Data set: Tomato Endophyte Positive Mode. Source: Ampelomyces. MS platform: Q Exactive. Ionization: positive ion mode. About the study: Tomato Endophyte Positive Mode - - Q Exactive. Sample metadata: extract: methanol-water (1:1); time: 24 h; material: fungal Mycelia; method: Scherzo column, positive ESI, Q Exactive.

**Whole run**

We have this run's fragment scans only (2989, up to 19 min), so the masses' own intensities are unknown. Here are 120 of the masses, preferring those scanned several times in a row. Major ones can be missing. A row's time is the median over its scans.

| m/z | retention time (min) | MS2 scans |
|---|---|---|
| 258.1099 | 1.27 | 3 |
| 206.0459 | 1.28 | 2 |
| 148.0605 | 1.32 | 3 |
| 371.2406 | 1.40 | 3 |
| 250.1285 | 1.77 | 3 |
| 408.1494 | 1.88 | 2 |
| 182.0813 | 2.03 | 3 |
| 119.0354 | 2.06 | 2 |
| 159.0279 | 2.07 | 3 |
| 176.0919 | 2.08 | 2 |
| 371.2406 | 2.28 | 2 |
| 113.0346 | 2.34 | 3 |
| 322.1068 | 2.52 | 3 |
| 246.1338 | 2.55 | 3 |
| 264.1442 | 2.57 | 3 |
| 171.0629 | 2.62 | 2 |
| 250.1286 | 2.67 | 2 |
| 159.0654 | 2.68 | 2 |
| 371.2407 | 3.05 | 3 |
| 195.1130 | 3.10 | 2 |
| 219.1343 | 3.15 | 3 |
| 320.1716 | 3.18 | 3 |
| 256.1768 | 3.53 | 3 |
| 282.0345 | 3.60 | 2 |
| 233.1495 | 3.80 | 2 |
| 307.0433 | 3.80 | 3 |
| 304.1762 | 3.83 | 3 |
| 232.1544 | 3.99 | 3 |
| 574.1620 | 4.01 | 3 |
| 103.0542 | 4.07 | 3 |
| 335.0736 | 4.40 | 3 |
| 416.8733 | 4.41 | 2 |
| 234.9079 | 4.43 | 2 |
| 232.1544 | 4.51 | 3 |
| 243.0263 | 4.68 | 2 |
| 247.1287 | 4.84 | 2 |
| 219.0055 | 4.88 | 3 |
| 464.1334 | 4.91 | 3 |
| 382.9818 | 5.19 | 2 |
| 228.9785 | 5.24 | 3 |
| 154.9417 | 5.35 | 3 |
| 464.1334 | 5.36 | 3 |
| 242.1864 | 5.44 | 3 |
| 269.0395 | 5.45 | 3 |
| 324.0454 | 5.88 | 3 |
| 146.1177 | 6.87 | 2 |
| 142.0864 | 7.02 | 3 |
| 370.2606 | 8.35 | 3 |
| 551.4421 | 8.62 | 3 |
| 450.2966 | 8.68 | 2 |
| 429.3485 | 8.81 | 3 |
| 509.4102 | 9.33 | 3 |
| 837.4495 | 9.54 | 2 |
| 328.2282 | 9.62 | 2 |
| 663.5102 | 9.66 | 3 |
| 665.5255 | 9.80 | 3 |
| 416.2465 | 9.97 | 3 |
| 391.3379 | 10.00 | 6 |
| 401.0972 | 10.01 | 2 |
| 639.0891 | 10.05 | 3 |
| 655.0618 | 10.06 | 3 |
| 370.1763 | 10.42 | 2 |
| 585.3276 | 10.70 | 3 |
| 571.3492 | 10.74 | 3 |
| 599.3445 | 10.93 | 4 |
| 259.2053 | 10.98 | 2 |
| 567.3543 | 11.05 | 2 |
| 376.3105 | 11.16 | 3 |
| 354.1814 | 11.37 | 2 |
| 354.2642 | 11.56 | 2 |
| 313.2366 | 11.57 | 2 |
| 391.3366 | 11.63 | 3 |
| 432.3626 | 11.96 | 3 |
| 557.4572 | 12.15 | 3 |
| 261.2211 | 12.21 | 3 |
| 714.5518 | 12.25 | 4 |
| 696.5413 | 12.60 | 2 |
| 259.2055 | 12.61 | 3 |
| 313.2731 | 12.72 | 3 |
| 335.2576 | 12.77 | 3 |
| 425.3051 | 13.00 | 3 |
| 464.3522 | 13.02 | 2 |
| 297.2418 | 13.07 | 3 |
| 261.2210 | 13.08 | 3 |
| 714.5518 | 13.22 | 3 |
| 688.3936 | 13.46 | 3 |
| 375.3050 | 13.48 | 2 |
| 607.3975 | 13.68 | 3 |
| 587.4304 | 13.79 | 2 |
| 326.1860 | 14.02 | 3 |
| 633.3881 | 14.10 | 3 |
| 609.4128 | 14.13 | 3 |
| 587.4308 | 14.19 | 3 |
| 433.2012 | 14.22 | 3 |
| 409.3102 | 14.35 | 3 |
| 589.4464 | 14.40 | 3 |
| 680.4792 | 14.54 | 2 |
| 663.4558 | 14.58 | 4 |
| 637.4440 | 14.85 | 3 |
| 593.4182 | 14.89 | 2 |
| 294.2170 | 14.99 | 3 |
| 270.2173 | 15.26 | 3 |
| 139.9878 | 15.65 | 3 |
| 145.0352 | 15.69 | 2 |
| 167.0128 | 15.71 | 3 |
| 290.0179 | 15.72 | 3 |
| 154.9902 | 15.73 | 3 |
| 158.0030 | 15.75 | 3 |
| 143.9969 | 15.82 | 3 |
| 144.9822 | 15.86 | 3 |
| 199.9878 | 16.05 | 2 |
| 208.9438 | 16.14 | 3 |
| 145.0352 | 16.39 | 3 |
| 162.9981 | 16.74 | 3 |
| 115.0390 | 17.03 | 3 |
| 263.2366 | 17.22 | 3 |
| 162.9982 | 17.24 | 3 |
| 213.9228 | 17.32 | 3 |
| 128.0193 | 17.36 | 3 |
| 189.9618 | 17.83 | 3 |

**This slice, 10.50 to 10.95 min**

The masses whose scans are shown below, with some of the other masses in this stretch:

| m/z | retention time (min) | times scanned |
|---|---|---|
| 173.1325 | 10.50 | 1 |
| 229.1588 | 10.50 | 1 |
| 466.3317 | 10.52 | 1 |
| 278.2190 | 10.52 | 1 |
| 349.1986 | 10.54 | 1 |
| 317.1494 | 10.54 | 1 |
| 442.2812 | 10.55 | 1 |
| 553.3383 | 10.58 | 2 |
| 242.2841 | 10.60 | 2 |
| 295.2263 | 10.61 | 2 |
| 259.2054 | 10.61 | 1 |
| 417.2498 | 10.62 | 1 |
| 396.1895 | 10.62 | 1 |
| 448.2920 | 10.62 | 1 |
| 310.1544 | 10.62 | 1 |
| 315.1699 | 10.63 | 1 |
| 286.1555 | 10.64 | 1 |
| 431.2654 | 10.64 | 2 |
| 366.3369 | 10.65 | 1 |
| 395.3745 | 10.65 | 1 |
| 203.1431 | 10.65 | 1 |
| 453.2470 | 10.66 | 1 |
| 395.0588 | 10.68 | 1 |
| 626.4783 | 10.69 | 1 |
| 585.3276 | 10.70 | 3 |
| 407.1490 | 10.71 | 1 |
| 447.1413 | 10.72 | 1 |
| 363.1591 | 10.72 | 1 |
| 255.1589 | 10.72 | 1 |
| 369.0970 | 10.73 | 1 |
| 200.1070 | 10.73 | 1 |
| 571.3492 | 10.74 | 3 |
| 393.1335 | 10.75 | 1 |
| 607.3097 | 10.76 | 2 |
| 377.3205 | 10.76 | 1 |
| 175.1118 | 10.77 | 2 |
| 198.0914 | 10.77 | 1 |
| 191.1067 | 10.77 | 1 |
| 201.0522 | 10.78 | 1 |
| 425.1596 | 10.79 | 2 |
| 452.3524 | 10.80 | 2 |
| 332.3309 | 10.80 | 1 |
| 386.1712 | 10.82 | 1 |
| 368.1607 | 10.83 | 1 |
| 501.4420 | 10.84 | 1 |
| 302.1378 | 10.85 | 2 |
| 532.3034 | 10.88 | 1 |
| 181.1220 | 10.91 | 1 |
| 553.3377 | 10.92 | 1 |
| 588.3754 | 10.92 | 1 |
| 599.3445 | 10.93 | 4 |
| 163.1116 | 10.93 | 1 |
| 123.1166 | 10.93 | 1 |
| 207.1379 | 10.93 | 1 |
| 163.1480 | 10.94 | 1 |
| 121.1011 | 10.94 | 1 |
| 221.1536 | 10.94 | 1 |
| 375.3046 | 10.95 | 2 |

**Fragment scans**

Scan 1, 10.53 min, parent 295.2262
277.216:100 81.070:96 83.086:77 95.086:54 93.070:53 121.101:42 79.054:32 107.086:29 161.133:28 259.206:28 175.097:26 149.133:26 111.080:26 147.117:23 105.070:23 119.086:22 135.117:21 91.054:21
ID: Ion formula C18H31O3+; adduct and structure open.
Assigned peaks:
  79.054 = C6H7+
  81.070 = C6H9+
  83.086 = C6H11+
  91.054 = C7H7+
  93.070 = C7H9+
  95.086 = C7H11+
  105.070 = C8H9+
  107.086 = C8H11+
  111.080 = C7H11O+
  119.086 = C9H11+
  121.101 = C9H13+
  135.117 = C10H15+
  147.117 = C11H15+
  149.133 = C11H17+
  161.133 = C12H17+
  259.206 = C18H27O+ (2 H2O lost)
  277.216 = C18H29O2+ (H2O lost)

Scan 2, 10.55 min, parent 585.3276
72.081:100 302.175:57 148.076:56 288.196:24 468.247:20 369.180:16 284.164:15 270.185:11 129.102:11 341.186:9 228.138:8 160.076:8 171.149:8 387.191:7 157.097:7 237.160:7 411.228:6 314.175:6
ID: Likely formula C31H44N4O7 ([M+H]+, ion C31H45N4O7+).
Assigned peaks:
  72.081 = C4H10N+
  129.102 = C6H13N2O+
  148.076 = C9H10NO+
  157.097 = C7H13N2O2+
  160.076 = C10H10NO+
  171.149 = C9H19N2O+
  228.138 = C15H18NO+
  237.160 = C13H21N2O2+
  270.185 = C18H24NO+
  284.164 = C18H22NO2+
  288.196 = C18H26NO2+
  302.175 = C18H24NO3+
  314.175 = C19H24NO3+
  341.186 = C20H25N2O3+
  369.180 = C21H25N2O4+
  387.191 = C21H27N2O5+
  411.228 = C24H31N2O4+

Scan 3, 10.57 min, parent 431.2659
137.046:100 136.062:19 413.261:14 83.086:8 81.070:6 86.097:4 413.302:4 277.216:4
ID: Best ion formula, uncertain: C23H35N4O4+. Another ion of the same compound would help confirm this.
Assigned peaks:
  81.070 = C6H9+
  83.086 = C6H11+
  86.097 = C5H12N+
  137.046 = C5H5N4O+
  277.216 = C18H29O2+

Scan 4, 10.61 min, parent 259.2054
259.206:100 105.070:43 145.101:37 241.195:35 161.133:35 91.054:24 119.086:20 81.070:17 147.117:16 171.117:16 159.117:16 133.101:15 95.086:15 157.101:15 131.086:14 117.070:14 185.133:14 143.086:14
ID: Ion formula C18H27O+; adduct and structure open.
Assigned peaks:
  81.070 = C6H9+
  91.054 = C7H7+
  95.086 = C7H11+
  105.070 = C8H9+
  117.070 = C9H9+
  119.086 = C9H11+
  131.086 = C10H11+
  133.101 = C10H13+
  143.086 = C11H11+
  145.101 = C11H13+
  147.117 = C11H15+
  157.101 = C12H13+
  159.117 = C12H15+
  161.133 = C12H17+ (C6H10O lost)
  171.117 = C13H15+ (C5H12O lost)
  185.133 = C14H17+ (C4H10O lost)
  241.195 = C18H25+ (H2O lost)
  259.206 = C18H27O+ precursor

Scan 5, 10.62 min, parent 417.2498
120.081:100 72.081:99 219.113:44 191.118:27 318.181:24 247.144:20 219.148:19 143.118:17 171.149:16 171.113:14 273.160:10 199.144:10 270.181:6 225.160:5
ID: Small ions: 171.149 C9H19N2O+, 171.113 C8H15N2O2+, 143.118 C7H15N2O+, 120.081 C8H10N+, 72.081 C4H10N+. Commonly read as 120.081 (phenylalanine immonium), though other structures fit. Formula candidates: C22H33N4O4+, score 0.26.

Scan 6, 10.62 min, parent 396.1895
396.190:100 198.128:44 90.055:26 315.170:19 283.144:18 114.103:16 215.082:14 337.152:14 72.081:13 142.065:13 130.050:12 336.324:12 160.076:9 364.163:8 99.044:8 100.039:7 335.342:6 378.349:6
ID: Mass differences fit CH4O to 364.163. Small ions: 142.065 C10H8N+, 130.050 C5H8NO3+, 114.103 C5H12N3+, 100.039 C4H6NO2+, 99.044 C5H7O2+, 90.055 C3H8NO2+, 72.081 C4H10N+.

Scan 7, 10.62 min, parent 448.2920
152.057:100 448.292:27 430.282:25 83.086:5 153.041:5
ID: Likely formula C23H37N5O4 ([M+H]+, ion C23H38N5O4+).
Assigned peaks:
  83.086 = C6H11+
  152.057 = C5H6N5O+
  153.041 = C5H5N4O2+
  430.282 = C23H36N5O3+ (H2O lost)
  448.292 = C23H38N5O4+ precursor
Ranked candidates for C23H37N5O4 [M+H]+:
  O=C(O)CCCCCCCCCCCCCCCCC(=O)Nc1nc2[nH]cnc2c(=O)[nH]1 (in silico) (18%)
  other (82%)

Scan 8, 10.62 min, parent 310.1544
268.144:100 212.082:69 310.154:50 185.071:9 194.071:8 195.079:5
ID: Likely formula C18H19N3O2 ([M+H]+, ion C18H20N3O2+).
Assigned peaks:
  185.071 = C11H9N2O+
  194.071 = C12H8N3+
  212.082 = C12H10N3O+ (C6H10O lost)
  268.144 = C16H18N3O+ (C2H2O lost)
  310.154 = C18H20N3O2+ precursor

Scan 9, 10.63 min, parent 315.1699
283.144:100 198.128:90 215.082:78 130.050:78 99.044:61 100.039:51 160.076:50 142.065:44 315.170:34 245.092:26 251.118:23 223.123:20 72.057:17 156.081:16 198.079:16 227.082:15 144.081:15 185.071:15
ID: Best ion formula, uncertain: C18H23N2O3+.
Assigned peaks:
  99.044 = C5H7O2+
  100.039 = C4H6NO2+
  130.050 = C5H8NO3+
  142.065 = C10H8N+
  144.081 = C10H10N+
  156.081 = C11H10N+
  160.076 = C10H10NO+
  185.071 = C11H9N2O+
  198.079 = C12H10N2O+•
  198.128 = C14H16N+
  215.082 = C12H11N2O2+
  223.123 = C15H15N2+ (C3H8O3 lost)
  227.082 = C13H11N2O2+ (C5H12O lost)
  245.092 = C13H13N2O3+ (C5H10 lost)
  251.118 = C16H15N2O+
  283.144 = C17H19N2O2+ (CH4O lost)
  315.170 = C18H23N2O3+ precursor

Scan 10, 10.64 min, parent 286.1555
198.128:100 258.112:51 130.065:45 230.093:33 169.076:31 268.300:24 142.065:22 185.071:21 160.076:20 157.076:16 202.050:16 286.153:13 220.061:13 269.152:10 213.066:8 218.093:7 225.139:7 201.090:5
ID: Likely formula C16H19N3O2 ([M+H]+, ion C16H20N3O2+).
Assigned peaks:
  130.065 = C9H8N+
  142.065 = C10H8N+
  157.076 = C10H9N2+
  160.076 = C10H10NO+
  169.076 = C11H9N2+
  185.071 = C11H9N2O+
  198.128 = C14H16N+ (C2H4N2O2 lost)
  213.066 = C12H9N2O2+ (C4H11N lost)
  218.093 = C11H12N3O2+ (C5H8 lost)
  225.139 = C15H17N2+ (CH3NO2 lost)
  230.093 = C12H12N3O2+ (C4H8 lost)
  286.153 = C16H20N3O2+ precursor
Ranked candidates for C16H19N3O2 [M+H]+:
  CC(C)=CCc1cccc2c(CC(=NO)C(N)=O)c[nH]c12 (39%)
  other (61%)

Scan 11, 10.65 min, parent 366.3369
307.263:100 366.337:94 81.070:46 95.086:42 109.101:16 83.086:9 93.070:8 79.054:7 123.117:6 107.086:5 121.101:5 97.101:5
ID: Ion formula C23H44NO2+; adduct and structure open.
Assigned peaks:
  79.054 = C6H7+
  81.070 = C6H9+
  83.086 = C6H11+
  93.070 = C7H9+
  95.086 = C7H11+
  97.101 = C7H13+
  107.086 = C8H11+
  109.101 = C8H13+
  121.101 = C9H13+
  123.117 = C9H15+
  307.263 = C20H35O2+ (C3H9N lost)
  366.337 = C23H44NO2+ precursor

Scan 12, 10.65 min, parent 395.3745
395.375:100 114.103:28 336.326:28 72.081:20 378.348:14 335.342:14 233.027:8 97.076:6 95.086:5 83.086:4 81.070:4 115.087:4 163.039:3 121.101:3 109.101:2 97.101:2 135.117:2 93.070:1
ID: Likely formula C23H46N4O ([M+H]+, ion C23H47N4O+).
Assigned peaks:
  72.081 = C4H10N+
  81.070 = C6H9+
  83.086 = C6H11+
  93.070 = C7H9+
  95.086 = C7H11+
  97.076 = C5H9N2+
  97.101 = C7H13+
  109.101 = C8H13+
  114.103 = C5H12N3+
  115.087 = C5H11N2O+
  121.101 = C9H13+
  135.117 = C10H15+
  335.342 = C22H43N2+ (CH4N2O lost)
  336.326 = C22H42NO+ (CH5N3 lost)
  378.348 = C23H44N3O+ (NH3 lost)
  395.375 = C23H47N4O+ precursor

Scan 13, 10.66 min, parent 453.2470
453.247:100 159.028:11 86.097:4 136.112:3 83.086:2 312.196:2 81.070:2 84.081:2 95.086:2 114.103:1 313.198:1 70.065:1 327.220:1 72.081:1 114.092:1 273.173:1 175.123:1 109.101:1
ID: Best ion formula, uncertain: C23H34N4NaO4+. Another ion of the same compound would help confirm this.
Assigned peaks:
  70.065 = C4H8N+
  72.081 = C4H10N+
  81.070 = C6H9+
  83.086 = C6H11+
  84.081 = C5H10N+
  86.097 = C5H12N+
  95.086 = C7H11+
  109.101 = C8H13+
  114.092 = C6H12NO+
  114.103 = C5H12N3+
  136.112 = C9H14N+
  159.028 = C5H4N4NaO+
  175.123 = C11H15N2+
  312.196 = C20H26NO2+
  453.247 = C23H34N4NaO4+ precursor

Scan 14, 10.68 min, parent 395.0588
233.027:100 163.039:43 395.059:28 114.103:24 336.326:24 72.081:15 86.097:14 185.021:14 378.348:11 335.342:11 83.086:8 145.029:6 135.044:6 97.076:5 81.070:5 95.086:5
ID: Small ions: 114.103 C5H12N3+, 86.097 C5H12N+, 83.086 C6H11+, 72.081 C4H10N+. Formula candidates: C14H15N6O4S2+, score 0.27.

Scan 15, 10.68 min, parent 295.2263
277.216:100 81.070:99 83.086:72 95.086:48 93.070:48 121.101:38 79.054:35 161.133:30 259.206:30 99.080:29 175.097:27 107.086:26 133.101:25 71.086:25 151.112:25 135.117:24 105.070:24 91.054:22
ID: Ion formula C18H31O3+; adduct and structure open.
Assigned peaks:
  71.086 = C5H11+
  79.054 = C6H7+
  81.070 = C6H9+
  83.086 = C6H11+
  91.054 = C7H7+
  93.070 = C7H9+
  95.086 = C7H11+
  99.080 = C6H11O+
  105.070 = C8H9+
  107.086 = C8H11+
  121.101 = C9H13+
  133.101 = C10H13+
  135.117 = C10H15+
  151.112 = C10H15O+
  161.133 = C12H17+
  259.206 = C18H27O+ (2 H2O lost)
  277.216 = C18H29O2+ (H2O lost)

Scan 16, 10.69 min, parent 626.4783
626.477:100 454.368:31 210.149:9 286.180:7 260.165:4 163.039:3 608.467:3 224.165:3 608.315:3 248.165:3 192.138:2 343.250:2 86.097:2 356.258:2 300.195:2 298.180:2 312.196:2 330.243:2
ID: Best ion formula, uncertain: C39H64NO5+.
Assigned peaks:
  86.097 = C5H12N+
  163.039 = C9H7O3+
  192.138 = C12H18NO+
  210.149 = C12H20NO2+
  224.165 = C13H22NO2+
  248.165 = C15H22NO2+
  260.165 = C16H22NO2+
  286.180 = C18H24NO2+
  298.180 = C19H24NO2+
  300.195 = C19H26NO2+
  312.196 = C20H26NO2+
  330.243 = C21H32NO2+
  356.258 = C23H34NO2+
  454.368 = C30H48NO2+
  608.467 = C39H62NO4+ (H2O lost)
  626.477 = C39H64NO5+ precursor

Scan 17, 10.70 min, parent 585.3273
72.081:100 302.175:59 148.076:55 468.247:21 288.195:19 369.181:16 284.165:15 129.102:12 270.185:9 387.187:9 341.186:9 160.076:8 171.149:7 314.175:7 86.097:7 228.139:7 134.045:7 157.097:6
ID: Likely formula C31H44N4O7 ([M+H]+, ion C31H45N4O7+).
Assigned peaks:
  72.081 = C4H10N+
  86.097 = C5H12N+
  129.102 = C6H13N2O+
  134.045 = C4H8NO4+
  148.076 = C9H10NO+
  157.097 = C7H13N2O2+
  160.076 = C10H10NO+
  171.149 = C9H19N2O+
  228.139 = C15H18NO+
  270.185 = C18H24NO+
  284.165 = C18H22NO2+
  288.195 = C18H26NO2+
  302.175 = C18H24NO3+
  314.175 = C19H24NO3+
  341.186 = C20H25N2O3+
  369.181 = C21H25N2O4+
  387.187 = C16H27N4O7+
  468.247 = C26H34N3O5+

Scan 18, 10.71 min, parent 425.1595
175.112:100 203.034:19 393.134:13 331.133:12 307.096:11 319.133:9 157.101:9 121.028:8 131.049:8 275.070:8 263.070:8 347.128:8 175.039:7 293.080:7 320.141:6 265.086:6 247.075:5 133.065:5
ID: [M+H]+ of C24H24O7; a weak lead is Butyrolactone I, COC(=O)C1(Cc2ccc(O)c(CC=C(C)C)c2)OC(=O)C(O)=C1c1ccc(O)cc1 or something close to it.
Assigned peaks:
  121.028 = C7H5O2+
  131.049 = C9H7O+
  133.065 = C9H9O+
  157.101 = C12H13+
  175.039 = C10H7O3+
  175.112 = C12H15O+
  203.034 = C11H7O4+
  247.075 = C17H11O2+
  263.070 = C17H11O3+
  265.086 = C17H13O3+
  275.070 = C18H11O3+
  293.080 = C18H13O4+
  307.096 = C19H15O4+
  319.133 = C21H19O3+
  331.133 = C22H19O3+ (C2H6O4 lost)
  347.128 = C22H19O4+ (C2H6O3 lost)
  393.134 = C23H21O6+ (CH4O lost)

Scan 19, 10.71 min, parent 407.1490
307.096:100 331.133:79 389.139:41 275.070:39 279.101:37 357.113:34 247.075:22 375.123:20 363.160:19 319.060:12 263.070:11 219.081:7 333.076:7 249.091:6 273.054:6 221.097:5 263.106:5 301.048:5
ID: Likely formula C24H22O6 ([M+H]+, ion C24H23O6+).
Assigned peaks:
  219.081 = C16H11O+
  221.097 = C16H13O+
  247.075 = C17H11O2+
  249.091 = C17H13O2+
  263.070 = C17H11O3+
  263.106 = C18H15O2+
  275.070 = C18H11O3+
  279.101 = C18H15O3+
  307.096 = C19H15O4+
  319.060 = C19H11O5+ (C5H12O lost)
  331.133 = C22H19O3+ (C2H4O3 lost)
  333.076 = C20H13O5+ (C4H10O lost)
  357.113 = C23H17O4+
  363.160 = C23H23O4+ (CO2 lost)
  375.123 = C23H19O5+ (CH4O lost)
  389.139 = C24H21O5+ (H2O lost)
Ranked candidates for C24H24O7 [M+H-H2O]+:
  Butyrolactone I, COC(=O)C1(Cc2ccc(O)c(CC=C(C)C)c2)OC(=O)C(O)=C1c1ccc(O)cc1 (12%)
  other (88%)

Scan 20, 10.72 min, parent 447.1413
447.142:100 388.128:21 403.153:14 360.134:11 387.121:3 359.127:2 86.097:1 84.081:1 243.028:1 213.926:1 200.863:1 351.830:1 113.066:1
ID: Comes out with scan 18, and together they fit one molecule, C24H24O7, as [M+H]+ there and [M+Na]+ here. That would make the ion C24H24NaO7+.
Assigned peaks:
  243.028 = C13H7O5+
  360.134 = C21H21NaO4+•
  387.121 = C22H20NaO5+ (C2H4O2 lost)
  388.128 = C22H21NaO5+•
  403.153 = C23H24NaO5+ (CO2 lost)
  447.142 = C24H24NaO7+ precursor
Ranked candidates for C24H24O7 [M+Na]+:
  Butyrolactone I, COC(=O)C1(Cc2ccc(O)c(CC=C(C)C)c2)OC(=O)C(O)=C1c1ccc(O)cc1 (12%)
  other (88%)

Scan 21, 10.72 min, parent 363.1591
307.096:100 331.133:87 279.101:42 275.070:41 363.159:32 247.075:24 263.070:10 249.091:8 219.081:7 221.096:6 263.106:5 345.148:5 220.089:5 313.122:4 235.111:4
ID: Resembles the [M+H-H2O]+ spectrum of Butyrolactone I (COC(=O)C1(Cc2ccc(O)c(CC=C(C)C)c2)OC(=O)C(O)=C1c1ccc(O)cc1, m/z 407.1489); the precursor differs by -CO2. That gives C23H23O4+. The formula is firmer than the structure.
Assigned peaks:
  219.081 = C16H11O+
  221.096 = C16H13O+
  235.111 = C17H15O+
  247.075 = C17H11O2+
  249.091 = C17H13O2+
  263.070 = C17H11O3+
  263.106 = C18H15O2+
  275.070 = C18H11O3+ (C5H12O lost)
  279.101 = C18H15O3+ (C5H8O lost)
  307.096 = C19H15O4+ (C4H8 lost)
  313.122 = C22H17O2+
  331.133 = C22H19O3+ (CH4O lost)
  345.148 = C23H21O3+ (H2O lost)
  363.159 = C23H23O4+ precursor

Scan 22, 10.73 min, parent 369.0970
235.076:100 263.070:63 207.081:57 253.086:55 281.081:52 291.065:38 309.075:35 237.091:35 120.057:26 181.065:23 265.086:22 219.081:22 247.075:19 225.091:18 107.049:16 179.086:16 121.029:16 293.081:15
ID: Ion formula C20H17O7+; adduct and structure open.
Assigned peaks:
  107.049 = C7H7O+
  120.057 = C8H8O+•
  121.029 = C7H5O2+
  179.086 = C14H11+
  181.065 = C13H9O+
  207.081 = C15H11O+
  219.081 = C16H11O+
  225.091 = C15H13O2+
  235.076 = C16H11O2+
  237.091 = C16H13O2+
  247.075 = C17H11O2+
  253.086 = C16H13O3+
  263.070 = C17H11O3+
  265.086 = C17H13O3+
  281.081 = C17H13O4+ (C3H4O3 lost)
  291.065 = C18H11O4+ (C2H6O3 lost)
  293.081 = C18H13O4+ (C2H4O3 lost)
  309.075 = C18H13O5+ (C2H4O2 lost)

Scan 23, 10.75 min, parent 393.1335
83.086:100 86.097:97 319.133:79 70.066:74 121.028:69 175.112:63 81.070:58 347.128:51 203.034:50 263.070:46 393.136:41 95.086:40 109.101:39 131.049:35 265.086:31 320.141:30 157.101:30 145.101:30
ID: Mass differences fit CH2O2 to 347.128, C2H2O3 to 319.133. Formula candidates: C15H25N2O8S+, score 0.54. Top candidate: [M+H]+ of C15H24N2O8S. If C15H25N2O8S+: assigned ions: 347.128 C14H23N2O6S+, 319.133 C13H23N2O5S+, 265.086 C9H17N2O5S+, 263.070 C9H15N2O5S+, 175.112 C12H15O+, 157.101 C12H13+, 145.101 C11H13+, 131.049 C9H7O+, 121.028 C7H5O2+, 109.101 C8H13+, 95.086 C7H11+, 86.097 C5H12N+, 83.086 C6H11+, 81.070 C6H9+, 70.066 C4H8N+.

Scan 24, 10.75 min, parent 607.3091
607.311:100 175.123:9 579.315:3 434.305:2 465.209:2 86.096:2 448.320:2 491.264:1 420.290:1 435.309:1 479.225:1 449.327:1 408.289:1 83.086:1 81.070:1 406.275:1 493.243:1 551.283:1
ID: This mass peaks at the same time as that of scan 2, and the two masses fit one molecule, C31H44N4O7, as [M+H]+ there and [M+Na]+ here. That would make the ion C31H44N4NaO7+.
Assigned peaks:
  81.070 = C6H9+
  83.086 = C6H11+
  86.096 = C5H12N+
  175.123 = C11H15N2+
  406.275 = C27H36NO2+
  408.289 = C27H38NO2+
  420.290 = C28H38NO2+
  434.305 = C29H40NO2+
  465.209 = C23H30N4NaO5+
  479.225 = C24H32N4NaO5+
  551.283 = C28H40N4NaO6+ (C3H4O lost)
  579.315 = C30H44N4NaO6+ (CO lost)
  607.311 = C31H44N4NaO7+ precursor

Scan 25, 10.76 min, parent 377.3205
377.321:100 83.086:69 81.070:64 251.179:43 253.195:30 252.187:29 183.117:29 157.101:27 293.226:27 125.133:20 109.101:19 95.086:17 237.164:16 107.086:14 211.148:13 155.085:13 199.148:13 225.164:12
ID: Ion formula C28H41+; adduct and structure open. Likely class: Steroids and steroid derivatives.
Assigned peaks:
  81.070 = C6H9+
  83.086 = C6H11+
  95.086 = C7H11+
  107.086 = C8H11+
  109.101 = C8H13+
  125.133 = C9H17+
  155.085 = C12H11+
  157.101 = C12H13+
  183.117 = C14H15+
  199.148 = C15H19+
  211.148 = C16H19+
  225.164 = C17H21+
  237.164 = C18H21+
  251.179 = C19H23+
  252.187 = C19H24+•
  253.195 = C19H25+
  293.226 = C22H29+ (C6H12 lost)
  377.321 = C28H41+ precursor
Ranked candidates:
  CC(C)C(C)C=CC(C)C1CCC2C3=CC=C4C=CCCC4(C)C3=CCC21C as [M+H]+ (10%)
  1alpha-hydroxyvitamin D2, C=C1C(=CC=C2CCCC3(C)C2CCC3C(C)C=CC(C)C(C)C)CC(O)CC1O as [M+H-2H2O]+ (3%)
  other (87%)

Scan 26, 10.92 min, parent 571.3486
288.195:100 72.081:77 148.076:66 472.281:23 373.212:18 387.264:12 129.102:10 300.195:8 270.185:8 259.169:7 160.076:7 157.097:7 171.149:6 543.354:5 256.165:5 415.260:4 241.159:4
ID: Small ions: 171.149 C9H19N2O+, 157.097 C7H13N2O2+, 129.102 C6H13N2O+, 72.081 C4H10N+. Formula candidates: C31H47N4O6+, score 0.27.

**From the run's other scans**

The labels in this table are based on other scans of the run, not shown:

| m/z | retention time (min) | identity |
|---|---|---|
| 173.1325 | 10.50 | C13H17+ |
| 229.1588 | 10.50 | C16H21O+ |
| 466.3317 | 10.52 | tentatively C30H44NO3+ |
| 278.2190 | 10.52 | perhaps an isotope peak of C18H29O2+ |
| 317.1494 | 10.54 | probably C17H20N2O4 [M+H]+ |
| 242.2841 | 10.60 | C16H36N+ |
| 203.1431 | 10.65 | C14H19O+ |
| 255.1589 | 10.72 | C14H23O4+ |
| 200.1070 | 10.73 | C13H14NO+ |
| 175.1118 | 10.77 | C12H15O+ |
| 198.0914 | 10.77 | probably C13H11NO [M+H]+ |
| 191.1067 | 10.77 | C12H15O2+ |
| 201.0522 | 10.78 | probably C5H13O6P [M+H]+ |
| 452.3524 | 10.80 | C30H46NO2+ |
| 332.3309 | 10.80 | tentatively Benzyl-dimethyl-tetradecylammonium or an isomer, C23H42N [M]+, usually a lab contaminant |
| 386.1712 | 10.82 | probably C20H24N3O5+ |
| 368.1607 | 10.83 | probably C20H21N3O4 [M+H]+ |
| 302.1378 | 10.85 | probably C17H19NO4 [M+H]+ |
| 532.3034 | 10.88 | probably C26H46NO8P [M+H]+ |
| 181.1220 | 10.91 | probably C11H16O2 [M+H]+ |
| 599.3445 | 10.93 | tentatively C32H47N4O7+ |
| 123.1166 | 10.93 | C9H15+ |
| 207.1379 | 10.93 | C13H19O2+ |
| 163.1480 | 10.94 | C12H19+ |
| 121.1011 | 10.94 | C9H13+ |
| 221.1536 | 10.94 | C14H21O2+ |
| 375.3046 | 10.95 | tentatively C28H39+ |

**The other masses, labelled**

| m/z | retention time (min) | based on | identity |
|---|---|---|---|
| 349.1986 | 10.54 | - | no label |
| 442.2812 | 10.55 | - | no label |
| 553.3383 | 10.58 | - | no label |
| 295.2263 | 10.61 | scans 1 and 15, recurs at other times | C18H31O3+ (perhaps background, or a peak's tail) |
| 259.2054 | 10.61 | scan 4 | C18H27O+ |
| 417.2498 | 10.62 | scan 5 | no label |
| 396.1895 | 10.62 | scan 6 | no label |
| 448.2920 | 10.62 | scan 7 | probably C23H37N5O4 [M+H]+ |
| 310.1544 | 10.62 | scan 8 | probably C18H19N3O2 [M+H]+ |
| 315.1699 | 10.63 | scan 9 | tentatively C18H23N2O3+ |
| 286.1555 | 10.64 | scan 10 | probably C16H19N3O2 [M+H]+ |
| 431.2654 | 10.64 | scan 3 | tentatively C23H35N4O4+ |
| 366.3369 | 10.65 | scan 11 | C23H44NO2+ |
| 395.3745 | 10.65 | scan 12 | probably C23H46N4O [M+H]+ |
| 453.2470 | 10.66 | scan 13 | tentatively C23H34N4NaO4+ |
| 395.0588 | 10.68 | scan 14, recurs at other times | no label (perhaps background, or a peak's tail) |
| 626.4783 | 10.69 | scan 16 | tentatively C39H64NO5+ |
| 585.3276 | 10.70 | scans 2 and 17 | probably C31H44N4O7 [M+H]+ |
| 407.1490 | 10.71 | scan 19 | probably C24H22O6 [M+H]+ |
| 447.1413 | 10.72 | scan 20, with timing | probably [M+Na]+ of the molecule that gives 425.1596 (tentatively Butyrolactone I or an isomer) |
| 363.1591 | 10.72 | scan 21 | C23H23O4+ |
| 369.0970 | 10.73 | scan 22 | C20H17O7+ |
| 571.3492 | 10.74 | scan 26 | no label |
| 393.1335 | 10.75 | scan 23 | no label |
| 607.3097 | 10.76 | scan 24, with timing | probably [M+Na]+ of the molecule that gives 585.3276 (C31H44N4O7) |
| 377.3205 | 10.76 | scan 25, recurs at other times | C28H41+ (perhaps background, or a peak's tail) |
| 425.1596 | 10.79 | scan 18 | tentatively Butyrolactone I or an isomer, C24H24O7 [M+H]+ |
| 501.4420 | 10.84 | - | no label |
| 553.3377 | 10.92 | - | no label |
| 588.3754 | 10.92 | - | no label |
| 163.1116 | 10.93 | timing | probably [M+H-H2O]+ of the molecule that gives 181.1220 (C11H16O2) |

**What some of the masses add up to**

- At 10.70 min, 2 masses probably come from one molecule, C31H44N4O7: 585.3276 [M+H]+ and 607.3097 [M+Na]+.
- At 10.79 min, 2 masses probably come from one molecule, tentatively Butyrolactone I or an isomer (C24H24O7): 425.1596 [M+H]+ and 447.1413 [M+Na]+.
- At 10.91 min, 2 masses probably come from one molecule, C11H16O2: 181.1220 [M+H]+ and 163.1116 [M+H-H2O]+.